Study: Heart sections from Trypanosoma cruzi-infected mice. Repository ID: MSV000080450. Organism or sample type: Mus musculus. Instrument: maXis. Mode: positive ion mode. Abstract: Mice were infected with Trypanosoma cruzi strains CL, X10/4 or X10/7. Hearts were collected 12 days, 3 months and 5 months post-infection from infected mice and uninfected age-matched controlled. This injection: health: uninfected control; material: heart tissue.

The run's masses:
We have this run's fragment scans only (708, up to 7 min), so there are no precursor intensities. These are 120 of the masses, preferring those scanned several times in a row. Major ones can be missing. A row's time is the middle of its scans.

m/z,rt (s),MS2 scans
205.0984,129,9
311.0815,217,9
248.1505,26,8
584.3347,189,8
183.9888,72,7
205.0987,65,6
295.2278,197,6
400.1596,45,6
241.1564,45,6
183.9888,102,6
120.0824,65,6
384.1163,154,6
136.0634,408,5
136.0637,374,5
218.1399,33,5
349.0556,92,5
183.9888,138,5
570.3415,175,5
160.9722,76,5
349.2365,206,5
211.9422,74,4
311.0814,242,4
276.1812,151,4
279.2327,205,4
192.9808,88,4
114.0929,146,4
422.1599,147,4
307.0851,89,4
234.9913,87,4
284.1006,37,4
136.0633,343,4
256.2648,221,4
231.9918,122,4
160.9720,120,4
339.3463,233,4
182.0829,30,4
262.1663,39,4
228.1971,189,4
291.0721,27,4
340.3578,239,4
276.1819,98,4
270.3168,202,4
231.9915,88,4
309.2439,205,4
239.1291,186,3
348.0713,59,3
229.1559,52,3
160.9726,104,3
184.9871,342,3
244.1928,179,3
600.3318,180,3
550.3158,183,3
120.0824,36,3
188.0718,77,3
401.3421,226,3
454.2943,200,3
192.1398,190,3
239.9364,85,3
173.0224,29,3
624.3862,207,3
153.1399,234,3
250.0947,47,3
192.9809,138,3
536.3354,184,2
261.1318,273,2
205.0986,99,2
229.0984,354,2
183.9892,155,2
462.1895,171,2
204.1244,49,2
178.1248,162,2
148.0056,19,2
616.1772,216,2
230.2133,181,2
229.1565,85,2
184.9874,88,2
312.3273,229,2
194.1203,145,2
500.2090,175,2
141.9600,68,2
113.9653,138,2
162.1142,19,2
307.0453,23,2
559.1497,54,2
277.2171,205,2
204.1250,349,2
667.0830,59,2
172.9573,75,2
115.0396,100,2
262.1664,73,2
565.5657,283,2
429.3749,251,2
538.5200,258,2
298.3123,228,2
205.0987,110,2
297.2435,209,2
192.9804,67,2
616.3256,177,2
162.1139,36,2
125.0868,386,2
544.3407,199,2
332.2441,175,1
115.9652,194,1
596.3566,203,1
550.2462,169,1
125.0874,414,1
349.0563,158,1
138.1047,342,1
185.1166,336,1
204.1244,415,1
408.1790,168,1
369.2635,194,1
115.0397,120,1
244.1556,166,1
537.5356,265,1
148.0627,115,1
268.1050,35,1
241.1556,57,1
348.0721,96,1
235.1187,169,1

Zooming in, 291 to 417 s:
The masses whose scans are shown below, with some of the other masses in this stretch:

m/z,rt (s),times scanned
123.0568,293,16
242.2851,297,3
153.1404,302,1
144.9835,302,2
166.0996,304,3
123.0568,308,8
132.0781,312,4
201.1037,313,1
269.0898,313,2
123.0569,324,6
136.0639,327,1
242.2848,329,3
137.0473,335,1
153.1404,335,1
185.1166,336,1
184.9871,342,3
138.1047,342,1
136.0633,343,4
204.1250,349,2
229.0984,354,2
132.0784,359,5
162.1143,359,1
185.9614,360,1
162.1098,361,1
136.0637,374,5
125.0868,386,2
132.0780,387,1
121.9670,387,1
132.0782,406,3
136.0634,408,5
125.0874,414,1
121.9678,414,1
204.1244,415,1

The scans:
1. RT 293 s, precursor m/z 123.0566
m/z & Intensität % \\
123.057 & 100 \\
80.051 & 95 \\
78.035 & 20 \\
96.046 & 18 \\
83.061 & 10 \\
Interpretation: [M+H]+ of C6H6N2O, probably Nicotinamide, NC(=O)c1cccnc1. Likely class: Pyridines and derivatives.
Chance of each structure for C6H6N2O [M+H]+:
0.90 Nicotinamide, NC(=O)c1cccnc1
0.10 not listed
Assigned peaks:
78.035 C5H4N+ (loss of CH3NO)
80.051 C5H6N+ (loss of HNCO)
123.057 C6H7N2O+ (precursor)

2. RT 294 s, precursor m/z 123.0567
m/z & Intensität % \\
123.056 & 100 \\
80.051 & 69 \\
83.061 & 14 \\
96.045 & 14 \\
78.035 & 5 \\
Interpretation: Ion formula probably C6H7N2O+. This scan alone may not settle the call.

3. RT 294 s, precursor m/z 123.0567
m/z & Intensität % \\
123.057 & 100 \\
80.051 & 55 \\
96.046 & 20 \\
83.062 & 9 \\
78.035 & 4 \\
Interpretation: [M+H]+ of C6H6N2O; best candidate, uncertain: Nicotinamide, NC(=O)c1cccnc1. This scan alone may not settle the call.
Chance of each structure for C6H6N2O [M+H]+:
0.67 Nicotinamide, NC(=O)c1cccnc1
0.33 not listed
Assigned peaks:
78.035 C5H4N+ (loss of CH3NO)
80.051 C5H6N+ (loss of HNCO)
123.057 C6H7N2O+ (precursor)

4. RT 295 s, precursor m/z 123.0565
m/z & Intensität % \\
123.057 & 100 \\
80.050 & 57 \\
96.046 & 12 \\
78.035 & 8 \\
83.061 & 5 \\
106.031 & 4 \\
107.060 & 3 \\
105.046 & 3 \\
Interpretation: [M+H]+ of C6H6N2O, probably Nicotinamide, NC(=O)c1cccnc1. Likely class: Pyridines and derivatives.
Chance of each structure for C6H6N2O [M+H]+:
0.89 Nicotinamide, NC(=O)c1cccnc1
0.11 not listed
Assigned peaks:
78.035 C5H4N+ (loss of CH3NO)
80.050 C5H6N+ (loss of HNCO)
96.046 C5H6NO+ (loss of HCN)
105.046 C6H5N2+ (loss of H2O)
123.057 C6H7N2O+ (precursor)

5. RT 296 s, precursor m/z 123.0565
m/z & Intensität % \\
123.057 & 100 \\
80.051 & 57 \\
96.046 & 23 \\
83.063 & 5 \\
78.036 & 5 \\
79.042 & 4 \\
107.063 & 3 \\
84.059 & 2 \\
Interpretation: [M+H]+ of C6H6N2O, probably Nicotinamide, NC(=O)c1cccnc1. Likely class: Pyridines and derivatives. This scan alone may not settle the call.
Chance of each structure for C6H6N2O [M+H]+:
0.78 Nicotinamide, NC(=O)c1cccnc1
0.22 not listed
Assigned peaks:
80.051 C5H6N+ (loss of HNCO)
96.046 C5H6NO+ (loss of HCN)
123.057 C6H7N2O+ (precursor)

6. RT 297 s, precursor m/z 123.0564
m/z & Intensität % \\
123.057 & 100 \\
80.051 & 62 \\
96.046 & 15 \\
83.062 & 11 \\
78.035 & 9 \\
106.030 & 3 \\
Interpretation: [M+H]+ of C6H6N2O, probably Nicotinamide, NC(=O)c1cccnc1. Likely class: Pyridines and derivatives.
Chance of each structure for C6H6N2O [M+H]+:
0.89 Nicotinamide, NC(=O)c1cccnc1
0.11 not listed
Assigned peaks:
78.035 C5H4N+ (loss of CH3NO)
80.051 C5H6N+ (loss of HNCO)
96.046 C5H6NO+ (loss of HCN)
106.030 C6H4NO+ (loss of NH3)
123.057 C6H7N2O+ (precursor)

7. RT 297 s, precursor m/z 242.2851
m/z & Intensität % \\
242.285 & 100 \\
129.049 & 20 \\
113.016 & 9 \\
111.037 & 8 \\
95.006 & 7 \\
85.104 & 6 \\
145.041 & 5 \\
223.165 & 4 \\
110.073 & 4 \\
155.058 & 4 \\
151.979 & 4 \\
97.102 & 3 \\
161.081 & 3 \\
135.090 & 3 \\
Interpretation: Ion formula probably C16H36N+. This scan alone may not settle the call.

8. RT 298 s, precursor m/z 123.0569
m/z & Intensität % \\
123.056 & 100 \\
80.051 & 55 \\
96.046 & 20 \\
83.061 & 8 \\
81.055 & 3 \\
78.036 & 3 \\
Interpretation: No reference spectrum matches. Formula: undetermined. Neutral losses: HCN to 96.046, HNCO to 80.051. Low-mass fragments fit 83.061 C4H7N2+, 80.051 C5H6N+.

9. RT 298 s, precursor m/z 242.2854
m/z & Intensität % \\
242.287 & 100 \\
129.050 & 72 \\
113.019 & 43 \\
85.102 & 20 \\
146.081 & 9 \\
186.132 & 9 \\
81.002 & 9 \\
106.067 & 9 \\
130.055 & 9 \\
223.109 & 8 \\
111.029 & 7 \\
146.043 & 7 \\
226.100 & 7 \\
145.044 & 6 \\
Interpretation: Ion formula probably C16H36N+. This scan alone may not settle the call.

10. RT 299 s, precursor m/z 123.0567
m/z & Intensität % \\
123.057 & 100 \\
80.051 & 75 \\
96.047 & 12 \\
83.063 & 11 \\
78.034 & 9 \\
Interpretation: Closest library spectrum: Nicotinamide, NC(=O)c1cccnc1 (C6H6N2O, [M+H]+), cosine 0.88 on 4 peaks; too weak to name it. Formula: undetermined. Neutral losses: HCN to 96.047, HNCO to 80.051, CH3NO to 78.034. Low-mass fragments fit 80.051 C5H6N+, 78.034 C5H4N+.

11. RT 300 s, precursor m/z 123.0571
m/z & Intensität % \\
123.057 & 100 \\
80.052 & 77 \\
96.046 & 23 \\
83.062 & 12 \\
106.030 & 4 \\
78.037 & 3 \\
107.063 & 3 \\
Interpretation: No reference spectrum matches. Formula: undetermined. Neutral losses: HCN to 96.046, HNCO to 80.052. Low-mass fragments fit 96.046 C5H6NO+, 83.062 C4H7N2+.

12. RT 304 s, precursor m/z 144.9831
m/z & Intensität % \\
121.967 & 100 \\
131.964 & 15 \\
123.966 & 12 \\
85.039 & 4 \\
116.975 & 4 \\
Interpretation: Reads as inorganic or metal-containing ion.

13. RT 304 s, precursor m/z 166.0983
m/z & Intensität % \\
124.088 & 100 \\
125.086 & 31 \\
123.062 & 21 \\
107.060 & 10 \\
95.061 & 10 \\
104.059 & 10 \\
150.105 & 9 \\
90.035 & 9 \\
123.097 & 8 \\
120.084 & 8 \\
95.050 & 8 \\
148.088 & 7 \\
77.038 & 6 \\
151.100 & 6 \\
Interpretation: Ion C8H12N3O+, likely [M+H]+ of C8H11N3O; structure open. This scan alone may not settle the call.
Chance of each structure for C8H11N3O [M+H]+:
0.07 N-(2,5-dimethylpyrimidin-4-yl)acetamide, CC(=O)Nc1nc(C)ncc1C (in silico)
0.03 CC(=O)Nc1cnc(C)nc1C (in silico)
0.03 CC(=O)Nc1nc(C)cnc1C (in silico)
0.87 not listed
Assigned peaks:
77.038 C6H5+ (loss of C2H7N3O)
90.035 C6H4N+ (loss of C2H8N2O)
95.050 C6H7O+ (loss of C2H5N3)
95.061 C5H7N2+ (loss of C3H5NO)
107.060 C6H7N2+ (loss of C2H5NO)
124.088 C6H10N3+ (loss of C2H2O)
148.088 C8H10N3+ (loss of H2O)

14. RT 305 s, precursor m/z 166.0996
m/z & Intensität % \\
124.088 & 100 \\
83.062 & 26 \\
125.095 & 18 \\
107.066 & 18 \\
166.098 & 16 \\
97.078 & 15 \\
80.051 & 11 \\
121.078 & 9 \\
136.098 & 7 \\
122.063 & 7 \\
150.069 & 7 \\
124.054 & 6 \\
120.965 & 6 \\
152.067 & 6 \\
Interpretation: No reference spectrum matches. Formula: undetermined. Neutral losses: C2H2O to 124.088. Low-mass fragments fit 80.051 C5H6N+.

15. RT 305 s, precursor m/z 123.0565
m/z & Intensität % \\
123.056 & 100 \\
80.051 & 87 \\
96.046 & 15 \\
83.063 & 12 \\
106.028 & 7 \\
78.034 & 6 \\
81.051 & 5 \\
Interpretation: [M+H]+ of C6H6N2O, probably Nicotinamide, NC(=O)c1cccnc1.
Chance of each structure for C6H6N2O [M+H]+:
0.89 Nicotinamide, NC(=O)c1cccnc1
0.11 not listed
Assigned peaks:
78.034 C5H4N+ (loss of CH3NO)
80.051 C5H6N+ (loss of HNCO)
96.046 C5H6NO+ (loss of HCN)
106.028 C6H4NO+ (loss of NH3)
123.056 C6H7N2O+ (precursor)

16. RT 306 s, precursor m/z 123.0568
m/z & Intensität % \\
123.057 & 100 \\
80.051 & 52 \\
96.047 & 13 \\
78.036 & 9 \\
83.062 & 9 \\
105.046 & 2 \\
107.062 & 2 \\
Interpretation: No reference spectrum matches. Formula: undetermined. Neutral losses: HCN to 96.047, HNCO to 80.051, CH3NO to 78.036.

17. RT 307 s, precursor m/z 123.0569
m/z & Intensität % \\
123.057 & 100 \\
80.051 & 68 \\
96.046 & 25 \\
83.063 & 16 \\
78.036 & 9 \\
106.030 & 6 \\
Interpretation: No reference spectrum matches. Formula: undetermined. Neutral losses: HCN to 96.046, HNCO to 80.051, CH3NO to 78.036. Low-mass fragments fit 96.046 C5H6NO+, 80.051 C5H6N+.

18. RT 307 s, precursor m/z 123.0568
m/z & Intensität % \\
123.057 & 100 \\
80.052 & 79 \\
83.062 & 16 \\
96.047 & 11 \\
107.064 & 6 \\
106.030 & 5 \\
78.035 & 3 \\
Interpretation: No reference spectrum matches. Formula: undetermined. Neutral losses: HCN to 96.047, HNCO to 80.052. Low-mass fragments fit 83.062 C4H7N2+.

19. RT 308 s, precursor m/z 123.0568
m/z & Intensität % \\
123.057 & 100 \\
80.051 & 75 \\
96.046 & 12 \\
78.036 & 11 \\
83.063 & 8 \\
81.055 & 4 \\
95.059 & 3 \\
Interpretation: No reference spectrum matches. Formula: undetermined. Neutral losses: HCN to 96.046, HNCO to 80.051, CH3NO to 78.036. Low-mass fragments fit 80.051 C5H6N+.

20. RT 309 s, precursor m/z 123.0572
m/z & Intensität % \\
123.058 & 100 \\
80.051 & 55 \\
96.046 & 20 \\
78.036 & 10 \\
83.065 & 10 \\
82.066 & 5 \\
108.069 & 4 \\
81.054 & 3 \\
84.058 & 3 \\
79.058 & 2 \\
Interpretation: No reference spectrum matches. Formula: undetermined. Neutral losses: HCN to 96.046, HNCO to 80.051, CH3NO to 78.036. Low-mass fragments fit 80.051 C5H6N+.

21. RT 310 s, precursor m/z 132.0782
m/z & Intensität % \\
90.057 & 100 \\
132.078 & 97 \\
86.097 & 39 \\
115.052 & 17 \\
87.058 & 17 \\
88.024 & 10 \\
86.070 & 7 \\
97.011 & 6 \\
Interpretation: Composition C4H10N3O2+; not identified further. This scan alone may not settle the call. Some main peaks are unassigned, so the spectrum may be mixed.

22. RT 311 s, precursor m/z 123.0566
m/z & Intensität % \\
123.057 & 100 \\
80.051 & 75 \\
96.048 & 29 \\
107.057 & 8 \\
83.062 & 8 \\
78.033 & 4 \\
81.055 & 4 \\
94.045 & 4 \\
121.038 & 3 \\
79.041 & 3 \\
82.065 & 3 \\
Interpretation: Ion formula probably C6H7N2O+. This scan alone may not settle the call.

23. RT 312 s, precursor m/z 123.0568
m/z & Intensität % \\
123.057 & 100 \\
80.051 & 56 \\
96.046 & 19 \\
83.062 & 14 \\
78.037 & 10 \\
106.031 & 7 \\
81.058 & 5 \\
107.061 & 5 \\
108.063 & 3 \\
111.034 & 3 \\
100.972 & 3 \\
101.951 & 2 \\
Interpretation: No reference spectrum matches. Formula: undetermined. Neutral losses: NH3 to 106.031, HCN to 96.046, HNCO to 80.051. Low-mass fragments fit 96.046 C5H6NO+, 83.062 C4H7N2+.

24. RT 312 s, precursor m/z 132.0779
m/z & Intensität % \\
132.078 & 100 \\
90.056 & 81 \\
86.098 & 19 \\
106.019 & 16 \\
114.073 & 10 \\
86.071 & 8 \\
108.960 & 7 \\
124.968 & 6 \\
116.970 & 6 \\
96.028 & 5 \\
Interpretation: [M+H]+ of C4H9N3O2, probably Creatine, CN(CC(=O)O)C(=N)N. Likely class: Carboxylic acids and derivatives. This scan alone may not settle the call.
Chance of each structure for C4H9N3O2 [M+H]+:
0.88 Creatine, CN(CC(=O)O)C(=N)N
0.12 not listed
Assigned peaks:
86.071 C3H8N3+ (loss of CH2O2)
90.056 C3H8NO2+ (loss of CH2N2)
132.078 C4H10N3O2+ (precursor)

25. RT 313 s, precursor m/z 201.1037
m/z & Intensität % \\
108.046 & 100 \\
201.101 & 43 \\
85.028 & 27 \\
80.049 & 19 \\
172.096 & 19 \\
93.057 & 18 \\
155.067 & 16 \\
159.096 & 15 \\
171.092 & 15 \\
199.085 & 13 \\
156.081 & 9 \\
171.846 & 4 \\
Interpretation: [M+H]+ of C12H12N2O; best candidate, uncertain: 4,4`-Oxydianiline, Nc1ccc(Oc2ccc(N)cc2)cc1. Likely class: Benzene and substituted derivatives.
Chance of each structure for C12H12N2O [M+H]+:
0.64 4,4`-Oxydianiline, Nc1ccc(Oc2ccc(N)cc2)cc1
0.36 not listed
Assigned peaks:
80.049 C5H6N+
108.046 C6H6NO+ (loss of C6H7N)
156.081 C11H10N+ (loss of CH3NO)
171.092 C11H11N2+ (loss of CH2O)
201.101 C12H13N2O+ (precursor)

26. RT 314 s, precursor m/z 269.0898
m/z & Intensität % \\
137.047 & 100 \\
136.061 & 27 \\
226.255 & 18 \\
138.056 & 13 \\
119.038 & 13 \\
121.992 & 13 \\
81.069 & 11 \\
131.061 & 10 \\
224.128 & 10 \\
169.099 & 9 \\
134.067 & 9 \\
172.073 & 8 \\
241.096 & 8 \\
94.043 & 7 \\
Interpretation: Ion C10H13N4O5+, likely [M+H]+ of C10H12N4O5; structure open. Likely class: Purine nucleosides.
Chance of each structure for C10H12N4O5 [M+H]+:
0.23 Allopurinol riboside, OCC1OC(n2ncc3c(O)ncnc32)C(O)C1O
0.11 Inosine, O=c1nc[nH]c2c1ncn2C1OC(CO)C(O)C1O
0.66 not listed
Assigned peaks:
81.069 C6H9+
131.061 C8H7N2+
136.061 C4H10NO4+
138.056 C7H8NO2+
172.073 C6H10N3O3+ (loss of C4H3NO2)
241.096 C9H13N4O4+ (loss of CO)

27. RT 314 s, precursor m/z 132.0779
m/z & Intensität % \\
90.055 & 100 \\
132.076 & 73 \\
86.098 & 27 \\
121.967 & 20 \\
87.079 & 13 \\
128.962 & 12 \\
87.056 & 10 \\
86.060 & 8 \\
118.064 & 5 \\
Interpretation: [M+H]+ of C4H9N3O2, probably Creatine, CN(CC(=O)O)C(=N)N. Likely class: Carboxylic acids and derivatives. This scan alone may not settle the call.
Chance of each structure for C4H9N3O2 [M+H]+:
0.78 Creatine, CN(CC(=O)O)C(=N)N
0.22 not listed
Assigned peaks:
87.056 C3H7N2O+ (loss of CH3NO)
90.055 C3H8NO2+ (loss of CH2N2)
132.076 C4H10N3O2+ (precursor)

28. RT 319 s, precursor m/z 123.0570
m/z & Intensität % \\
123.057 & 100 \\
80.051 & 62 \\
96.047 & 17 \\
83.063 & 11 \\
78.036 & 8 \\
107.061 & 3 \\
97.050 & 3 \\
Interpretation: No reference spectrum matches. Formula: undetermined. Neutral losses: HCN to 96.047, HNCO to 80.051, CH3NO to 78.036. Low-mass fragments fit 80.051 C5H6N+.

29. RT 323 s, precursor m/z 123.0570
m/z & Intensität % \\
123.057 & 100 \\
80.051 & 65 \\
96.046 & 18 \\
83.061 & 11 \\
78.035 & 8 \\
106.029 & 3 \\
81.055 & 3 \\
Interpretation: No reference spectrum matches. Formula: undetermined. Neutral losses: HCN to 96.046, HNCO to 80.051, CH3NO to 78.035. Low-mass fragments fit 83.061 C4H7N2+, 80.051 C5H6N+.

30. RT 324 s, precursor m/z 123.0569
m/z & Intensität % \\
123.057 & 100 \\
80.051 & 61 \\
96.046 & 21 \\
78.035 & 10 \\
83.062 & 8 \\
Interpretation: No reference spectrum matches. Formula: undetermined. Neutral losses: HCN to 96.046, HNCO to 80.051, CH3NO to 78.035. Low-mass fragments fit 96.046 C5H6NO+, 83.062 C4H7N2+.

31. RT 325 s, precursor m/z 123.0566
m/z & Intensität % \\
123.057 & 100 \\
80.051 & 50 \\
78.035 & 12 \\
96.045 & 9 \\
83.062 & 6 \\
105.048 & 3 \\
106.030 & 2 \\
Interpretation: [M+H]+ of C6H6N2O, probably Nicotinamide, NC(=O)c1cccnc1. Likely class: Pyridines and derivatives.
Chance of each structure for C6H6N2O [M+H]+:
0.89 Nicotinamide, NC(=O)c1cccnc1
0.11 not listed
Assigned peaks:
78.035 C5H4N+ (loss of CH3NO)
80.051 C5H6N+ (loss of HNCO)
96.045 C5H6NO+ (loss of HCN)
106.030 C6H4NO+ (loss of NH3)
123.057 C6H7N2O+ (precursor)

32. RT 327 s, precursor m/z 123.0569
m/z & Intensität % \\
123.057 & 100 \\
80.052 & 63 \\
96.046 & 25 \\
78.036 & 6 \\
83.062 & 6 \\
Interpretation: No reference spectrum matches. Formula: undetermined. Neutral losses: HCN to 96.046, HNCO to 80.052. Low-mass fragments fit 96.046 C5H6NO+.

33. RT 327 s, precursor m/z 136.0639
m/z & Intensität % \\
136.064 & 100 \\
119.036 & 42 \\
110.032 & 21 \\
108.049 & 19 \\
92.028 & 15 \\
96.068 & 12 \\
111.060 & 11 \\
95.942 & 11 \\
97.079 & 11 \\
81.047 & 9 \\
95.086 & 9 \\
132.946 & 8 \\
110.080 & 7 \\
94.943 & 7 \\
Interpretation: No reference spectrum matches. Formula: undetermined. Neutral losses: NH3 to 119.036.

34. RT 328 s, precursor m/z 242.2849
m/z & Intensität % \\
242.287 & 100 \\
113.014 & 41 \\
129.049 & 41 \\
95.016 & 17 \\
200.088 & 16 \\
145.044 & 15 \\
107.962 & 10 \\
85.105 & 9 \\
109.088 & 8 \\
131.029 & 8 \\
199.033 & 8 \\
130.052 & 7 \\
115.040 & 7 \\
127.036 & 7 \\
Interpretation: Ion formula probably C16H36N+. This scan alone may not settle the call.

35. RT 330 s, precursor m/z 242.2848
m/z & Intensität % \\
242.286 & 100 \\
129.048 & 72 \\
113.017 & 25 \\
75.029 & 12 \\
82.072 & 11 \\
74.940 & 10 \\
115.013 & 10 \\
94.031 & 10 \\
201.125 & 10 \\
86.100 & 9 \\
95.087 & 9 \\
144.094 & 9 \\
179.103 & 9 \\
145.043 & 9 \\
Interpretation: Ion formula probably C16H36N+. Some main peaks are unassigned, so the spectrum may be mixed.

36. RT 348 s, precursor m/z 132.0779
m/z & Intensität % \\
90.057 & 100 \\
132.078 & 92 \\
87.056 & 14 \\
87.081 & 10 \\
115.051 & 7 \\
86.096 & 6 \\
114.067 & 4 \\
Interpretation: Neutral formula C4H9N3O2 ([M+H]+); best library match Creatine, SMILES CN(CC(=O)O)C(=N)N.
Assigned peaks:
87.056 C3H7N2O+ (loss of CH3NO)
90.057 C3H8NO2+ (loss of CH2N2)
114.067 C4H8N3O+ (loss of H2O)
115.051 C4H7N2O2+ (loss of NH3)
132.078 C4H10N3O2+ (precursor)

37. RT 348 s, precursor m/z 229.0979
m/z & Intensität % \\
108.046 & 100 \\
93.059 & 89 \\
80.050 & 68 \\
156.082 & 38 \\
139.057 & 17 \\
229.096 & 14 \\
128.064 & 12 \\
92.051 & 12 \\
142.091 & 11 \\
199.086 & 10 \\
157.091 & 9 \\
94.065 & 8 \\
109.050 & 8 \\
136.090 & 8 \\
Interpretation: Ion C13H13N2O2+, likely [M+H]+ of C13H12N2O2; structure open. Likely class: Benzene and substituted derivatives.
Chance of each structure for C13H12N2O2 [M+H]+:
0.14 N-[4-(4-aminophenoxy)phenyl]formamide, Nc1ccc(Oc2ccc(NC=O)cc2)cc1 (in silico)
0.86 not listed
Assigned peaks:
80.050 C5H6N+
92.051 C6H6N+
108.046 C6H6NO+
156.082 C11H10N+ (loss of C2H3NO2)
199.086 C12H11N2O+ (loss of CH2O)
229.096 C13H13N2O2+ (precursor)

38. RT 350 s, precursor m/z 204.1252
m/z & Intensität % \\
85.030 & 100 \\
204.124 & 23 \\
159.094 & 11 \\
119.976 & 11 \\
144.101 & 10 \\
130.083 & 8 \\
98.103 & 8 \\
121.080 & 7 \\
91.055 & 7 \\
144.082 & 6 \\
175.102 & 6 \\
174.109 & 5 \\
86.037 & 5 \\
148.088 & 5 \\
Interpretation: Composition C9H18NO4+; not identified further.
Assigned peaks:
85.030 C4H5O2+
91.055 C7H7+
144.101 C7H14NO2+ (loss of C2H4O2)
204.124 C9H18NO4+ (precursor)

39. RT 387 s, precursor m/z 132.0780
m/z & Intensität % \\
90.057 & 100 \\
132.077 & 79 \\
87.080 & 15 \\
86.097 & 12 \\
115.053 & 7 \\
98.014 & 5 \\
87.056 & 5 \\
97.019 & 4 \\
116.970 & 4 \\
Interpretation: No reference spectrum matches. Formula: undetermined. Low-mass fragments fit 87.056 C3H7N2O+.

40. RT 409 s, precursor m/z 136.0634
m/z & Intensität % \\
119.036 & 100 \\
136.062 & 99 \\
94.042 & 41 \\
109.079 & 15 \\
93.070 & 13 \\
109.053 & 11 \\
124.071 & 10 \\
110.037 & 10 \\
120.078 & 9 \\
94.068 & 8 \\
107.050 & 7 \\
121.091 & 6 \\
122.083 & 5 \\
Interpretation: Ion formula probably C3H11N3OP+. Possibly formed in the source.
Assigned peaks:
94.042 C2H9NOP+ (loss of CH2N2)
109.053 C2H10N2OP+ (loss of HCN)
119.036 C3H8N2OP+ (loss of NH3)
136.062 C3H11N3OP+ (precursor)

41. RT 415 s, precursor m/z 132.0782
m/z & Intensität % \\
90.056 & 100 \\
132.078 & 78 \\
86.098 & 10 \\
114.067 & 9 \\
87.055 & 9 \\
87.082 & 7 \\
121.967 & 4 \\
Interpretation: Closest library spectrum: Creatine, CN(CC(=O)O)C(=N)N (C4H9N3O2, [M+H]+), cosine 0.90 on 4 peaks; too weak to name it. Formula candidates: C4H10N3O2+, score 0.32. Low-mass fragments fit 90.056 C3H8NO2+, 87.082 C5H11O+.

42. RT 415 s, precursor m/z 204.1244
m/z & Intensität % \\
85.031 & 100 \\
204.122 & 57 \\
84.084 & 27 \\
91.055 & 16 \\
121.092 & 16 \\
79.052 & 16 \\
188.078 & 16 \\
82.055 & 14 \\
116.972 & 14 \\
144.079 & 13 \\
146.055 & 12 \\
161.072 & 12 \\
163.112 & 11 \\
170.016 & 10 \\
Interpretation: Ion formula probably C9H18NO4+. Some main peaks are unassigned, so the spectrum may be mixed.

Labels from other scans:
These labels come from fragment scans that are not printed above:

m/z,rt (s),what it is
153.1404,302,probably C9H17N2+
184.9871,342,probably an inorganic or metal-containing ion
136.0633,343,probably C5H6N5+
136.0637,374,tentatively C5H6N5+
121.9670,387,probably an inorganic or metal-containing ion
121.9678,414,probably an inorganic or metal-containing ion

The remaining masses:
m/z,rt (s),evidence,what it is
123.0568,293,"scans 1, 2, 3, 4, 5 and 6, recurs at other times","likely Nicotinamide, C6H6N2O [M+H]+ (perhaps background, or a peak's tail)"
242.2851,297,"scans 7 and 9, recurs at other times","tentatively C16H36N+ (perhaps background, or a peak's tail)"
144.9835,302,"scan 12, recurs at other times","probably an inorganic or metal-containing ion (perhaps background, or a peak's tail)"
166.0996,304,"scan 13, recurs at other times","probably C8H11N3O [M+H]+ (perhaps background, or a peak's tail)"
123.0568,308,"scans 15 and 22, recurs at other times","likely Nicotinamide, C6H6N2O [M+H]+ (perhaps background, or a peak's tail)"
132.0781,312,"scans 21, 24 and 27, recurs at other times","likely Creatine, C4H9N3O2 [M+H]+ (perhaps background, or a peak's tail)"
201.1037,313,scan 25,"tentatively 4,4`-Oxydianiline, C12H12N2O [M+H]+, usually a lab contaminant"
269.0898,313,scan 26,probably C10H12N4O5 [M+H]+
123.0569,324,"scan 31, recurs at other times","likely Nicotinamide, C6H6N2O [M+H]+ (perhaps background, or a peak's tail)"
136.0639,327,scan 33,unknown
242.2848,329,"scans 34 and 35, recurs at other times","tentatively C16H36N+ (perhaps background, or a peak's tail)"
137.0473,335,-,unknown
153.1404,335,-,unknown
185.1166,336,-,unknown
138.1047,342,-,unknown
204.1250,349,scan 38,C9H18NO4+
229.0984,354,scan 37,probably C13H12N2O2 [M+H]+
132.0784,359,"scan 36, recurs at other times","putatively Creatine, C4H9N3O2 [M+H]+ (perhaps background, or a peak's tail)"
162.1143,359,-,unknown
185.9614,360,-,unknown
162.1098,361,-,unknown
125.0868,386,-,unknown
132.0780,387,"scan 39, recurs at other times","unknown (perhaps background, or a peak's tail)"
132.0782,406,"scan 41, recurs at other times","unknown (perhaps background, or a peak's tail)"
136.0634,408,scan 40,tentatively C3H11N3OP+
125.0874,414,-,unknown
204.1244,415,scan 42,tentatively C9H18NO4+ (the spectrum may be mixed)